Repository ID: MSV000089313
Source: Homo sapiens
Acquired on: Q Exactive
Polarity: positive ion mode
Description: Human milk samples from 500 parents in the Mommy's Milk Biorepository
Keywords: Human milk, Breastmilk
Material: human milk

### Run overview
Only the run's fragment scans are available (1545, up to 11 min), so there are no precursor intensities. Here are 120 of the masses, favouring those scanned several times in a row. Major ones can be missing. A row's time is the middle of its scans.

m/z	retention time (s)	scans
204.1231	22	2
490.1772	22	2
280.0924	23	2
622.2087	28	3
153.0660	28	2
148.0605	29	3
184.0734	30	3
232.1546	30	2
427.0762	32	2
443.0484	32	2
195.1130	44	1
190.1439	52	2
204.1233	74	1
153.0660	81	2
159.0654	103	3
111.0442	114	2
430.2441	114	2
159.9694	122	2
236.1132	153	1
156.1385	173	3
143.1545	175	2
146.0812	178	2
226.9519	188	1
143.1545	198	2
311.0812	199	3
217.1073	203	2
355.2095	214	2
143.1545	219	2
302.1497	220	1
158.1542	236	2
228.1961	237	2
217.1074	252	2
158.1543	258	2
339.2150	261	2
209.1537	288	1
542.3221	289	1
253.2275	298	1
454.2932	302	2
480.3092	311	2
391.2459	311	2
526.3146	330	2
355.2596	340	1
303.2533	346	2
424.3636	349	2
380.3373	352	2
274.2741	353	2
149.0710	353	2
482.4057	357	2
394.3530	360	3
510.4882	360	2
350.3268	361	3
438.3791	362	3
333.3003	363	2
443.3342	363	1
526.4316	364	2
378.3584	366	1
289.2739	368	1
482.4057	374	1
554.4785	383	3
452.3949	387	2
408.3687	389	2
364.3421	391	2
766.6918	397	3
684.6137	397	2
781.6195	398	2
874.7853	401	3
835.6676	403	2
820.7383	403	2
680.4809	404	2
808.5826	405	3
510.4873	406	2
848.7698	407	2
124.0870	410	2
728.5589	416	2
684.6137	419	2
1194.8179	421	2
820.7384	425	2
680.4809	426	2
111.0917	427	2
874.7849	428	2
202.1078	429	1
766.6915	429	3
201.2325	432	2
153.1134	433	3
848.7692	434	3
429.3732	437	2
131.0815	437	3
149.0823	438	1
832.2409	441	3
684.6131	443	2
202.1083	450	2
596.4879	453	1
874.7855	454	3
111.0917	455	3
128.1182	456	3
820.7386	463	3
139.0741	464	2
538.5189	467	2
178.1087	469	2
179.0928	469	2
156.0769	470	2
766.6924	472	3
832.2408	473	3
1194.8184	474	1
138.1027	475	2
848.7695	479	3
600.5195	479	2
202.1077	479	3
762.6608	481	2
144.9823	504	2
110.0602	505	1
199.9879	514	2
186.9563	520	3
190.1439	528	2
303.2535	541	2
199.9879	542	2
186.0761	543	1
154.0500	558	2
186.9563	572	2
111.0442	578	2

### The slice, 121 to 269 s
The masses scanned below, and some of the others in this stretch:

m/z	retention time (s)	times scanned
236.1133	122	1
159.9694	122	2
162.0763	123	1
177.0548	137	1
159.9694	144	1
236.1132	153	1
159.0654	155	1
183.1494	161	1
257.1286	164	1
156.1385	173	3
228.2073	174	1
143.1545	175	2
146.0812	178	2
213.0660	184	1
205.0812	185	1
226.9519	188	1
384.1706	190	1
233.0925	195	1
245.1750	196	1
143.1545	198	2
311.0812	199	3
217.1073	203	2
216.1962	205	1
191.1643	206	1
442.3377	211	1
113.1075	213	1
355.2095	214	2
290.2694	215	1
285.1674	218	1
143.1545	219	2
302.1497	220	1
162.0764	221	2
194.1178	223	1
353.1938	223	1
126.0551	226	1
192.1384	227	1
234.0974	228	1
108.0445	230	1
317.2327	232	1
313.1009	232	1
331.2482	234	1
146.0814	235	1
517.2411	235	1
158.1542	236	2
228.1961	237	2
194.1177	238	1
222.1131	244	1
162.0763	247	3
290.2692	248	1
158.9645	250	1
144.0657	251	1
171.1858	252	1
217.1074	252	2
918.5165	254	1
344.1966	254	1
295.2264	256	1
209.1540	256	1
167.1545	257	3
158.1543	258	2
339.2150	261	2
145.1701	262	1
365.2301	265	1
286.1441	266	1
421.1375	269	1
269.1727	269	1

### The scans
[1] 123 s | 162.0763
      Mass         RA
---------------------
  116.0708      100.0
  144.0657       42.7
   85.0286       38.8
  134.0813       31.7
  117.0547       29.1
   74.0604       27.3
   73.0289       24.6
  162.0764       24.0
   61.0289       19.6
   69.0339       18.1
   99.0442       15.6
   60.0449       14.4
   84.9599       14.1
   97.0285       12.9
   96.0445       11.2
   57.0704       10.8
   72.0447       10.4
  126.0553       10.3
Composition C6H12NO4+; not identified further.
Peaks:
57.0704: C4H9+
60.0449: C2H6NO+
61.0289: C2H5O2+
69.0339: C4H5O+ (loss of C2H7NO3)
72.0447: C3H6NO+ (loss of C3H6O3)
73.0289: C3H5O2+ (loss of C3H7NO2)
74.0604: C3H8NO+ (loss of C3H4O3)
85.0286: C4H5O2+ (loss of C2H7NO2)
96.0445: C5H6NO+
97.0285: C5H5O2+
99.0442: C5H7O2+ (loss of CH5NO2)
116.0708: C5H10NO2+ (loss of CH2O2)
117.0547: C5H9O3+ (loss of CH3NO)
126.0553: C6H8NO2+ (loss of 2 H2O)
134.0813: C5H12NO3+ (loss of CO)
144.0657: C6H10NO3+ (loss of H2O)
162.0764: C6H12NO4+ (precursor)

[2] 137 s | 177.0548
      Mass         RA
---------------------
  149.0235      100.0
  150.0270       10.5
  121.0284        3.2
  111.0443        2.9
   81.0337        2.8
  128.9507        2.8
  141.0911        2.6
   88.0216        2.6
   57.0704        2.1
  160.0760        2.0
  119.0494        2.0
Composition C10H9O3+; not identified further. Possibly formed in the source.
Peaks:
149.0235: C8H5O3+ (loss of C2H4)

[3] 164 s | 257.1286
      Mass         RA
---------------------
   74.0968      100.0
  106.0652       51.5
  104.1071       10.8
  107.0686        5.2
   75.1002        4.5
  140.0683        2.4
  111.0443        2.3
Level 4: C15H17N2O2+.
Peaks:
106.0652: C7H8N+

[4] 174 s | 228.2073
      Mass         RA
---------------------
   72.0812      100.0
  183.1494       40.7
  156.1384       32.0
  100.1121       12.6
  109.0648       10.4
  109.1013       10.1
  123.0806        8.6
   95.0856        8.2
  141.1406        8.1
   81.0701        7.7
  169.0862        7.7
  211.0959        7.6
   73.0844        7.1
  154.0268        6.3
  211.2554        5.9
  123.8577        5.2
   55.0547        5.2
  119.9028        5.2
Composition C12H26N3O+; not identified further.
Peaks:
55.0547: C4H7+
72.0812: C4H10N+
81.0701: C6H9+
95.0856: C7H11+
100.1121: C6H14N+
109.0648: C7H9O+
109.1013: C8H13+
123.0806: C8H11O+
156.1384: C9H18NO+ (loss of C3H8N2)
183.1494: C10H19N2O+ (loss of C2H7N)

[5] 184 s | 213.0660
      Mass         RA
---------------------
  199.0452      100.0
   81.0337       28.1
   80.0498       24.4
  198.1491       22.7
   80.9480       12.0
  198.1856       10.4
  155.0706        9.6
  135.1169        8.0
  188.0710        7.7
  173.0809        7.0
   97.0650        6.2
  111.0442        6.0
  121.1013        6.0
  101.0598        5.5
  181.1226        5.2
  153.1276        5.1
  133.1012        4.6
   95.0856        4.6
Ion formula probably C12H9N2O2+. This scan alone may not settle the call. Some main peaks are unassigned, so the spectrum may be mixed.

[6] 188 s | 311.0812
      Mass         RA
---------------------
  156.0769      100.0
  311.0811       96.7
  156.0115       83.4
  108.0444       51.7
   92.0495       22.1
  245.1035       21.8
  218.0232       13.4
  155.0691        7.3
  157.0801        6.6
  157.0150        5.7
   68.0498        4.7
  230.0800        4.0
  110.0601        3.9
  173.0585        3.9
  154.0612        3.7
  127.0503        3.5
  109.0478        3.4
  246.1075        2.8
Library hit: Sulfadimethoxine; C12H14N4O4S; [M+H]+; COc1cc(NS(=O)(=O)c2ccc(N)cc2)nc(OC)n1. Could also be Sulfadoxine (COc1ncnc(NS(=O)(=O)c2ccc(N)cc2)c1OC). Class: Benzenoids > Benzene and substituted derivatives.
Peaks:
68.0498: C4H6N+
92.0495: C6H6N+
108.0444: C6H6NO+
110.0601: C6H8NO+
127.0503: C5H7N2O2+
154.0612: C6H8N3O2+
156.0115: C6H6NO2S+
156.0769: C6H10N3O2+
218.0232: C6H8N3O4S+ (loss of C6H7N)
245.1035: C12H13N4O2+ (loss of H2O2S)
311.0811: C12H15N4O4S+ (precursor)

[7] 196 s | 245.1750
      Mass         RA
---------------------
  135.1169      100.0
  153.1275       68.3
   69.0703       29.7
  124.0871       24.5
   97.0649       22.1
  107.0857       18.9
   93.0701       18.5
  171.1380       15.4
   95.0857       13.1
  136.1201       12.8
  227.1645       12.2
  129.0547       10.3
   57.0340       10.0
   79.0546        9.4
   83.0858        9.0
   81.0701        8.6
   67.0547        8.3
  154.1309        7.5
Likely formula C13H24O4 ([M+H]+, ion C13H25O4+).
Peaks:
57.0340: C3H5O+
67.0547: C5H7+
69.0703: C5H9+
79.0546: C6H7+
81.0701: C6H9+
83.0858: C6H11+
93.0701: C7H9+
95.0857: C7H11+
97.0649: C6H9O+
107.0857: C8H11+
129.0547: C6H9O3+
135.1169: C10H15+
153.1275: C10H17O+ (loss of C3H8O3)
171.1380: C10H19O2+ (loss of C3H6O2)
227.1645: C13H23O3+ (loss of H2O)

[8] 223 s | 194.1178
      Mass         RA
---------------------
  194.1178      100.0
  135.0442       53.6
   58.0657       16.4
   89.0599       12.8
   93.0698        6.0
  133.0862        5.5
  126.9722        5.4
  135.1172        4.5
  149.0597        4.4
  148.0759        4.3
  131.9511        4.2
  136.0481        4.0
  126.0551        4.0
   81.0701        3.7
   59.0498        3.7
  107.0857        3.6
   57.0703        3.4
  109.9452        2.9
Composition C11H16NO2+; not identified further.
Structure candidates for C11H16NO2 [M]+, most likely first:
(4-carboxyphenyl)methyl-trimethylazanium, C[N+](C)(C)Cc1ccc(C(=O)O)cc1 0.15
none of these 0.85
Peaks:
57.0703: C4H9+
58.0657: C3H8N+
59.0498: C3H7O+
81.0701: C6H9+
93.0698: C7H9+
107.0857: C8H11+ (loss of C3H5NO2)
126.0551: C6H8NO2+ (loss of C5H8)
135.0442: C8H7O2+ (loss of C3H9N)
135.1172: C10H15+ (loss of CHNO2)
148.0759: C9H10NO+ (loss of C2H6O)
149.0597: C9H9O2+ (loss of C2H7N)
194.1178: C11H16NO2+ (precursor)

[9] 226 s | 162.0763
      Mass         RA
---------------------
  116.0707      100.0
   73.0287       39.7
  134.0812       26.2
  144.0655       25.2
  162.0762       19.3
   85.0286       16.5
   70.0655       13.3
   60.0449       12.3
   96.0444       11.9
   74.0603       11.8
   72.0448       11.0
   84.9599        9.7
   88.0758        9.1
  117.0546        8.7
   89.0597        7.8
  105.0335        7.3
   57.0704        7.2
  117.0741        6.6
Composition C6H12NO4+; not identified further.
Peaks:
57.0704: C4H9+
60.0449: C2H6NO+
70.0655: C4H8N+ (loss of C2H4O4)
72.0448: C3H6NO+ (loss of C3H6O3)
73.0287: C3H5O2+ (loss of C3H7NO2)
74.0603: C3H8NO+ (loss of C3H4O3)
85.0286: C4H5O2+ (loss of C2H7NO2)
88.0758: C4H10NO+ (loss of C2H2O3)
89.0597: C4H9O2+ (loss of C2H3NO2)
96.0444: C5H6NO+
116.0707: C5H10NO2+ (loss of CH2O2)
117.0546: C5H9O3+ (loss of CH3NO)
134.0812: C5H12NO3+ (loss of CO)
144.0655: C6H10NO3+ (loss of H2O)
162.0762: C6H12NO4+ (precursor)

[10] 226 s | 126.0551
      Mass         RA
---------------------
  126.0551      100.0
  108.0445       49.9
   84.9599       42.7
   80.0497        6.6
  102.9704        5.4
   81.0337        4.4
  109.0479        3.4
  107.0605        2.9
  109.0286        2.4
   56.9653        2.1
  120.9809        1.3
Likely formula C6H7NO2 ([M+H]+, ion C6H8NO2+). Class: Phenols.
Structure candidates for C6H7NO2 [M+H]+, most likely first:
4-aminobenzene-1,3-diol, Nc1ccc(O)cc1O 0.11
4-Aminocatechol, Nc1ccc(O)c(O)c1 0.11
3-aminobenzene-1,2-diol, Nc1cccc(O)c1O 0.07
2-aminobenzene-1,3-diol, Nc1c(O)cccc1O 0.05
aminohydroquinone, Nc1cc(O)ccc1O 0.04
none of these 0.62
Peaks:
80.0497: C5H6N+ (loss of CH2O2)
81.0337: C5H5O+ (loss of CH3NO)
108.0445: C6H6NO+ (loss of H2O)
109.0286: C6H5O2+ (loss of NH3)
126.0551: C6H8NO2+ (precursor)

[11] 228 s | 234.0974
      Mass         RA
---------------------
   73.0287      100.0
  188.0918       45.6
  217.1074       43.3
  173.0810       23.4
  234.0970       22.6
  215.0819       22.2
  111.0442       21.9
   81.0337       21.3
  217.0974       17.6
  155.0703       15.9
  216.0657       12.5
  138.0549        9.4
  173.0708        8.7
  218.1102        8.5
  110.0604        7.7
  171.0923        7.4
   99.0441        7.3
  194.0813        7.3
Composition C9H16NO6+; not identified further.
Structure candidates for C9H15NO6 [M+H]+, most likely first:
2-[bis(2-formyloxyethyl)amino]ethyl formate, O=COCCN(CCOC=O)CCOC=O 0.16
2-[(1-carboxy-2-methylpropyl)amino]butanedioic acid, CC(C)C(NC(CC(=O)O)C(=O)O)C(=O)O 0.04
2-[[(1S)-1-carboxyethyl]amino]hexanedioic acid, CC(NC(CCCC(=O)O)C(=O)O)C(=O)O 0.03
none of these 0.77
Peaks:
73.0287: C3H5O2+
81.0337: C5H5O+
99.0441: C5H7O2+
110.0604: C6H8NO+
111.0442: C6H7O2+
138.0549: C7H8NO2+
155.0703: C8H11O3+ (loss of CH5NO3)
173.0810: C8H13O4+ (loss of CH3NO2)
188.0918: C8H14NO4+ (loss of CH2O2)
234.0970: C9H16NO6+ (precursor)

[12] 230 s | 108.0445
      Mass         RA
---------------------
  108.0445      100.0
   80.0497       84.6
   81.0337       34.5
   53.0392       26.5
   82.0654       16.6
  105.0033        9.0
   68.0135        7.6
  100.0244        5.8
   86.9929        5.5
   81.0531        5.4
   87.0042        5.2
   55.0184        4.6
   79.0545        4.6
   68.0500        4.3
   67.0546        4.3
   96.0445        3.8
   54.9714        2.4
Composition C6H6NO+; not identified further.
Structure candidates, most likely first:
3-amino-4-hydroxycyclohexa-2,5-dien-1-one, NC1=CC(=O)C=CC1O as [M+H-H2O]+ 0.18
Pyridine-3-carbaldehyde, O=Cc1cccnc1 as [M+H]+ 0.05
none of these 0.77
Peaks:
53.0392: C4H5+ (loss of C2HNO)
55.0184: C3H3O+ (loss of C3H3N)
68.0135: C3H2NO+ (loss of C3H4)
80.0497: C5H6N+ (loss of CO)
81.0337: C5H5O+ (loss of HCN)
108.0445: C6H6NO+ (precursor)

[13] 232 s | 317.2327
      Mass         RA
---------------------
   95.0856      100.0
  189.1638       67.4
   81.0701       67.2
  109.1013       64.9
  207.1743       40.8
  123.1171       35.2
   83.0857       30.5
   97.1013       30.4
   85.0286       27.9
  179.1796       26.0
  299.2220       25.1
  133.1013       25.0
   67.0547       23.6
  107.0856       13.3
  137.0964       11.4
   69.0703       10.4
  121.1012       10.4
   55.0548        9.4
Likely formula C17H32O5 ([M+H]+, ion C17H33O5+).
Peaks:
55.0548: C4H7+
67.0547: C5H7+
69.0703: C5H9+
81.0701: C6H9+
83.0857: C6H11+
85.0286: C4H5O2+
95.0856: C7H11+
97.1013: C7H13+
107.0856: C8H11+
109.1013: C8H13+
121.1012: C9H13+
123.1171: C9H15+
133.1013: C10H13+
137.0964: C9H13O+
179.1796: C13H23+
189.1638: C14H21+
207.1743: C14H23O+
299.2220: C17H31O4+ (loss of H2O)

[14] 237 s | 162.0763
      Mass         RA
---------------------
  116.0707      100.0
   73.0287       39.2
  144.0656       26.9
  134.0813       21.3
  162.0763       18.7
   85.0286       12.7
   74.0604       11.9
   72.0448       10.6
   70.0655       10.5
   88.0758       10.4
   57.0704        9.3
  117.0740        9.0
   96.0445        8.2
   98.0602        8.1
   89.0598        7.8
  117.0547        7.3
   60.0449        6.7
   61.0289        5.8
Composition C6H12NO4+; not identified further.
Peaks:
57.0704: C4H9+
60.0449: C2H6NO+
61.0289: C2H5O2+
70.0655: C4H8N+ (loss of C2H4O4)
72.0448: C3H6NO+ (loss of C3H6O3)
73.0287: C3H5O2+ (loss of C3H7NO2)
74.0604: C3H8NO+ (loss of C3H4O3)
85.0286: C4H5O2+ (loss of C2H7NO2)
88.0758: C4H10NO+ (loss of C2H2O3)
89.0598: C4H9O2+ (loss of C2H3NO2)
96.0445: C5H6NO+
98.0602: C5H8NO+ (loss of CH2O2 + H2O)
116.0707: C5H10NO2+ (loss of CH2O2)
117.0547: C5H9O3+ (loss of CH3NO)
134.0813: C5H12NO3+ (loss of CO)
144.0656: C6H10NO3+ (loss of H2O)
162.0763: C6H12NO4+ (precursor)

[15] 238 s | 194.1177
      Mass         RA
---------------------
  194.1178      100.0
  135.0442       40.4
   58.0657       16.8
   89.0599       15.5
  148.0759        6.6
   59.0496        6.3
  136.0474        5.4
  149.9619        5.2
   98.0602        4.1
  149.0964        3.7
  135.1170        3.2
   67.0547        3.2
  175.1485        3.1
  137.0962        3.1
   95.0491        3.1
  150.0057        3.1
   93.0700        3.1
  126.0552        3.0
Composition C11H16NO2+; not identified further.
Structure candidates, most likely first:
(3-carboxyphenyl)methyl-trimethylazanium, C[N+](C)(C)Cc1cccc(C(=O)O)c1 as [M]+ 0.21
(4-carboxyphenyl)methyl-trimethylazanium, C[N+](C)(C)Cc1ccc(C(=O)O)cc1 as [M]+ 0.15
1,3-Benzodioxolylbutanamine, CCC(N)Cc1ccc2c(c1)OCO2 as [M+H]+ 0.08
C[N+](C)(C)Cc1ccc2c(c1)OCO2 as [M]+ (in silico) 0.03
none of these 0.53
Peaks:
58.0657: C3H8N+
59.0496: C3H7O+
67.0547: C5H7+
93.0700: C7H9+
95.0491: C6H7O+ (loss of C5H9NO)
98.0602: C5H8NO+ (loss of C6H8O)
126.0552: C6H8NO2+ (loss of C5H8)
135.0442: C8H7O2+ (loss of C3H9N)
135.1170: C10H15+ (loss of CHNO2)
137.0962: C9H13O+ (loss of C2H3NO)
148.0759: C9H10NO+ (loss of C2H6O)
149.0964: C10H13O+ (loss of CH3NO)
194.1178: C11H16NO2+ (precursor)

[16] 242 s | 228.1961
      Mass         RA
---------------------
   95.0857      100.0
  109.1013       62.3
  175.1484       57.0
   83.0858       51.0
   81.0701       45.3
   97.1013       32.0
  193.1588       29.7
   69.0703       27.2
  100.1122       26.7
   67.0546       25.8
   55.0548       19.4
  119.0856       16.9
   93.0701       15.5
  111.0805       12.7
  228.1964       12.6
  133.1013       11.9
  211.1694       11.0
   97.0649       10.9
Composition C13H26NO2+; not identified further. Class: Fatty Acyls.
Peaks:
55.0548: C4H7+
67.0546: C5H7+
69.0703: C5H9+
81.0701: C6H9+
83.0858: C6H11+
93.0701: C7H9+
95.0857: C7H11+
97.0649: C6H9O+
97.1013: C7H13+
100.1122: C6H14N+
109.1013: C8H13+
111.0805: C7H11O+
119.0856: C9H11+
133.1013: C10H13+
175.1484: C13H19+ (loss of 2 H2O + NH3)
193.1588: C13H21O+ (loss of H2O + NH3)
211.1694: C13H23O2+ (loss of NH3)
228.1964: C13H26NO2+ (precursor)

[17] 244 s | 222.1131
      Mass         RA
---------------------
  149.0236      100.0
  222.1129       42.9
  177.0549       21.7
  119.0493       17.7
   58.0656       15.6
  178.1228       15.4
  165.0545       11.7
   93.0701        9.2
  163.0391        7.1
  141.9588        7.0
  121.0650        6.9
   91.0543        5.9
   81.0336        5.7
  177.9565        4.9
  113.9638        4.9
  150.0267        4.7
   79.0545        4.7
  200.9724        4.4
Composition C12H16NO3+; not identified further.
Structure candidates for C12H16NO3 [M]+, most likely first:
C[N+](C)(C)CC(=O)c1ccc(C(=O)O)cc1 (in silico) 0.10
[2-(1,3-benzodioxol-5-yl)-2-oxoethyl]-trimethylazanium, C[N+](C)(C)CC(=O)c1ccc2c(c1)OCO2 0.03
none of these 0.87
Peaks:
58.0656: C3H8N+
79.0545: C6H7+
81.0336: C5H5O+
91.0543: C7H7+
93.0701: C7H9+
119.0493: C8H7O+
121.0650: C8H9O+
149.0236: C8H5O3+ (loss of C4H11N)
163.0391: C9H7O3+ (loss of C3H9N)
165.0545: C9H9O3+ (loss of C3H7N)
177.0549: C10H9O3+ (loss of C2H7N)
178.1228: C11H16NO+ (loss of CO2)
222.1129: C12H16NO3+ (precursor)

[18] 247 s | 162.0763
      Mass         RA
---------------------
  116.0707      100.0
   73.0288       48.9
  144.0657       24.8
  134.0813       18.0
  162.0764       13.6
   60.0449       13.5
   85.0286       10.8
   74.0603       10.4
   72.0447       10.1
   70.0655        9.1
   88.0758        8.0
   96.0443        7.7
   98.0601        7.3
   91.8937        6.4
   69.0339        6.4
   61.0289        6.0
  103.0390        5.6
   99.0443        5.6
Composition C6H12NO4+; not identified further.
Peaks:
60.0449: C2H6NO+
61.0289: C2H5O2+
69.0339: C4H5O+ (loss of C2H7NO3)
70.0655: C4H8N+ (loss of C2H4O4)
72.0447: C3H6NO+ (loss of C3H6O3)
73.0288: C3H5O2+ (loss of C3H7NO2)
74.0603: C3H8NO+ (loss of C3H4O3)
85.0286: C4H5O2+ (loss of C2H7NO2)
88.0758: C4H10NO+ (loss of C2H2O3)
96.0443: C5H6NO+
98.0601: C5H8NO+ (loss of CH2O2 + H2O)
99.0443: C5H7O2+ (loss of CH5NO2)
103.0390: C4H7O3+ (loss of C2H5NO)
116.0707: C5H10NO2+ (loss of CH2O2)
134.0813: C5H12NO3+ (loss of CO)
144.0657: C6H10NO3+ (loss of H2O)
162.0764: C6H12NO4+ (precursor)

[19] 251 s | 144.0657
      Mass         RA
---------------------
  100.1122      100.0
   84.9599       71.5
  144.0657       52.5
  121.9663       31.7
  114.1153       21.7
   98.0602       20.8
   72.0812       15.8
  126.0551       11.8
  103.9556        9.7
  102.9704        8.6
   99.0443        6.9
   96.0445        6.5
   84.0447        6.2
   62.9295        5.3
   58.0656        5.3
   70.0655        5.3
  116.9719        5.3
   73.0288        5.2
Composition C6H10NO3+; not identified further. This ion alone may not settle the call. Some main peaks are unassigned, so the spectrum may be mixed.

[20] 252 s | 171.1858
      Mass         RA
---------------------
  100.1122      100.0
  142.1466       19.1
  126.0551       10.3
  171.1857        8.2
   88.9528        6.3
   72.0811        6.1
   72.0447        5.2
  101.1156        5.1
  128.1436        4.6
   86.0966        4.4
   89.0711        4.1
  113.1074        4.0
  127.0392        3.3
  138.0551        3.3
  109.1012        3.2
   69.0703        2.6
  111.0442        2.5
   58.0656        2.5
Likely formula C10H22N2 ([M+H]+, ion C10H23N2+).
Peaks:
72.0811: C4H10N+ (loss of C6H13N)
86.0966: C5H12N+ (loss of C5H11N)
100.1122: C6H14N+ (loss of C4H9N)
128.1436: C8H18N+ (loss of C2H5N)
171.1857: C10H23N2+ (precursor)

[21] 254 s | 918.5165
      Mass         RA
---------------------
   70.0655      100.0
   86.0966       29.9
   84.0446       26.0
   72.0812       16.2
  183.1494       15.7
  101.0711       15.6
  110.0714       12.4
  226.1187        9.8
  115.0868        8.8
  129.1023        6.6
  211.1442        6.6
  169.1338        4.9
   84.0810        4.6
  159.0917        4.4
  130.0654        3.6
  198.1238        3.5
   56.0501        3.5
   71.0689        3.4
Small ions: 129.1023 C6H13N2O+, 115.0868 C5H11N2O+, 110.0714 C5H8N3+, 101.0711 C4H9N2O+, 86.0966 C5H12N+, 84.0446 C4H6NO+, 72.0812 C4H10N+, 70.0655 C4H8N+.

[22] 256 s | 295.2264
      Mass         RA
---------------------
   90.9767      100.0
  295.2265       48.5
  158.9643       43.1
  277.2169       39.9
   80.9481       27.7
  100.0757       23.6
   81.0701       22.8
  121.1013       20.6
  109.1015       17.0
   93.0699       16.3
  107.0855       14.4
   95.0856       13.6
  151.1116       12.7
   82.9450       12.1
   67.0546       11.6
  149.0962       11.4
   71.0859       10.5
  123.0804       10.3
Likely formula C18H30O3 ([M+H]+, ion C18H31O3+).
Peaks:
67.0546: C5H7+
71.0859: C5H11+
81.0701: C6H9+
93.0699: C7H9+
95.0856: C7H11+
107.0855: C8H11+
109.1015: C8H13+
121.1013: C9H13+
123.0804: C8H11O+
149.0962: C10H13O+
151.1116: C10H15O+
277.2169: C18H29O2+ (loss of H2O)
295.2265: C18H31O3+ (precursor)

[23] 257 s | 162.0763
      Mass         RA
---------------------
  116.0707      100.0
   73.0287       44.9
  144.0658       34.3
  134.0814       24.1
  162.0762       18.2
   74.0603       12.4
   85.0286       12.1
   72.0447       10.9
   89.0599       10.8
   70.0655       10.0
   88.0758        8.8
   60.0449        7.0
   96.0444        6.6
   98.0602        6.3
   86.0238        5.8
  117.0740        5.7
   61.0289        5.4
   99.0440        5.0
Composition C6H12NO4+; not identified further.
Peaks:
60.0449: C2H6NO+
61.0289: C2H5O2+
70.0655: C4H8N+ (loss of C2H4O4)
72.0447: C3H6NO+ (loss of C3H6O3)
73.0287: C3H5O2+ (loss of C3H7NO2)
74.0603: C3H8NO+ (loss of C3H4O3)
85.0286: C4H5O2+ (loss of C2H7NO2)
86.0238: C3H4NO2+ (loss of C3H8O2)
88.0758: C4H10NO+ (loss of C2H2O3)
89.0599: C4H9O2+ (loss of C2H3NO2)
96.0444: C5H6NO+
98.0602: C5H8NO+ (loss of CH2O2 + H2O)
99.0440: C5H7O2+ (loss of CH5NO2)
116.0707: C5H10NO2+ (loss of CH2O2)
134.0814: C5H12NO3+ (loss of CO)
144.0658: C6H10NO3+ (loss of H2O)
162.0762: C6H12NO4+ (precursor)

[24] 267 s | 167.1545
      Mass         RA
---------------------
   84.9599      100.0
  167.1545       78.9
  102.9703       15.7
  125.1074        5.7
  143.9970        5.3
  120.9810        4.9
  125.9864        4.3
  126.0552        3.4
Ion formula probably C10H19N2+. This spectrum alone may not be enough to confirm it. Some main peaks are unassigned, so the spectrum may be mixed.

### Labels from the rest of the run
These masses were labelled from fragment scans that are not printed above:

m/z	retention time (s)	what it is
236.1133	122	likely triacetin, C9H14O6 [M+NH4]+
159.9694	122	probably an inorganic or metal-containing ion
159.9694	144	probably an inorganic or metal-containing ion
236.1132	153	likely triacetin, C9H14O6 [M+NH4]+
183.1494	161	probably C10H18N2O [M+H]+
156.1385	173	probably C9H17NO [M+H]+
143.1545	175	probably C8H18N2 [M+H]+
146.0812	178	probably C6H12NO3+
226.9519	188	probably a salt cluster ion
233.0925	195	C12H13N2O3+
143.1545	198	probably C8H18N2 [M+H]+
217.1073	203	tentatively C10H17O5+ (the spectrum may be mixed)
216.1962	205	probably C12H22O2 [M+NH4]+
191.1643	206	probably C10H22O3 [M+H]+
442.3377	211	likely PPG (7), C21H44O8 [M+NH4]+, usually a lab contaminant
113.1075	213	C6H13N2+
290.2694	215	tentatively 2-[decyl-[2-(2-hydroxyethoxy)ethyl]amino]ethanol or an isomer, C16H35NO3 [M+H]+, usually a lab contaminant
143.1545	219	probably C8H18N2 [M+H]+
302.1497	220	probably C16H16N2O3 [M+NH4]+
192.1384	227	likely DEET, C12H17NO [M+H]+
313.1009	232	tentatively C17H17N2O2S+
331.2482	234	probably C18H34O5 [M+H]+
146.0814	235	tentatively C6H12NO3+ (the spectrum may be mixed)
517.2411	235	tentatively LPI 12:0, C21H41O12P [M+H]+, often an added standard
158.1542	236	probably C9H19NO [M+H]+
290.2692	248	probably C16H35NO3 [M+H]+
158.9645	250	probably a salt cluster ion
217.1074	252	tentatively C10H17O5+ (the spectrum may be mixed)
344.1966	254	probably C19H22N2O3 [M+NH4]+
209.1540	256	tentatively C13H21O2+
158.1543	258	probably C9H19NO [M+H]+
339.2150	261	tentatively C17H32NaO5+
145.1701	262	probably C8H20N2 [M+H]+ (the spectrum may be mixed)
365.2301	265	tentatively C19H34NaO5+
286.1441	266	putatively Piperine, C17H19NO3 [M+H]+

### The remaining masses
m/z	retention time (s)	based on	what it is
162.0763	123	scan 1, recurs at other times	C6H12NO4+ (perhaps background, or a peak's tail)
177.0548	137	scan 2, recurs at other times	C10H9O3+ (perhaps background, or a peak's tail)
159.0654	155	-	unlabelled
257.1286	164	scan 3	C15H17N2O2+
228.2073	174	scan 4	C12H26N3O+
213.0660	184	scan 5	tentatively C12H9N2O2+ (the spectrum may be mixed)
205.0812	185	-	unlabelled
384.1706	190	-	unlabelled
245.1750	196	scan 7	probably C13H24O4 [M+H]+
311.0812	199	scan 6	putatively Sulfadimethoxine or an isomer, C12H14N4O4S [M+H]+, often an added standard
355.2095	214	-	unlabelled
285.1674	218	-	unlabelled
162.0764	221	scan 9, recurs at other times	C6H12NO4+ (perhaps background, or a peak's tail)
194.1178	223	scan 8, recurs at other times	C11H16NO2+ (perhaps background, or a peak's tail)
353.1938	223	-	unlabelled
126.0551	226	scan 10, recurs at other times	probably C6H7NO2 [M+H]+ (perhaps background, or a peak's tail)
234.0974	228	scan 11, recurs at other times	C9H16NO6+ (perhaps background, or a peak's tail)
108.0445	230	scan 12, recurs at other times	C6H6NO+ (perhaps background, or a peak's tail)
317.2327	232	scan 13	probably C17H32O5 [M+H]+
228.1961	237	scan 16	C13H26NO2+
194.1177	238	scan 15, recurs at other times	C11H16NO2+ (perhaps background, or a peak's tail)
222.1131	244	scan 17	C12H16NO3+
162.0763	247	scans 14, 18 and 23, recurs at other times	C6H12NO4+ (perhaps background, or a peak's tail)
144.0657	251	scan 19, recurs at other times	probably C6H10NO3+ (the spectrum may be mixed) (perhaps background, or a peak's tail)
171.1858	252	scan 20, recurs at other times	probably C10H22N2 [M+H]+ (perhaps background, or a peak's tail)
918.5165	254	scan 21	unlabelled
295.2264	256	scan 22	probably C18H30O3 [M+H]+
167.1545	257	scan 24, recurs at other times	tentatively C10H19N2+ (the spectrum may be mixed) (perhaps background, or a peak's tail)
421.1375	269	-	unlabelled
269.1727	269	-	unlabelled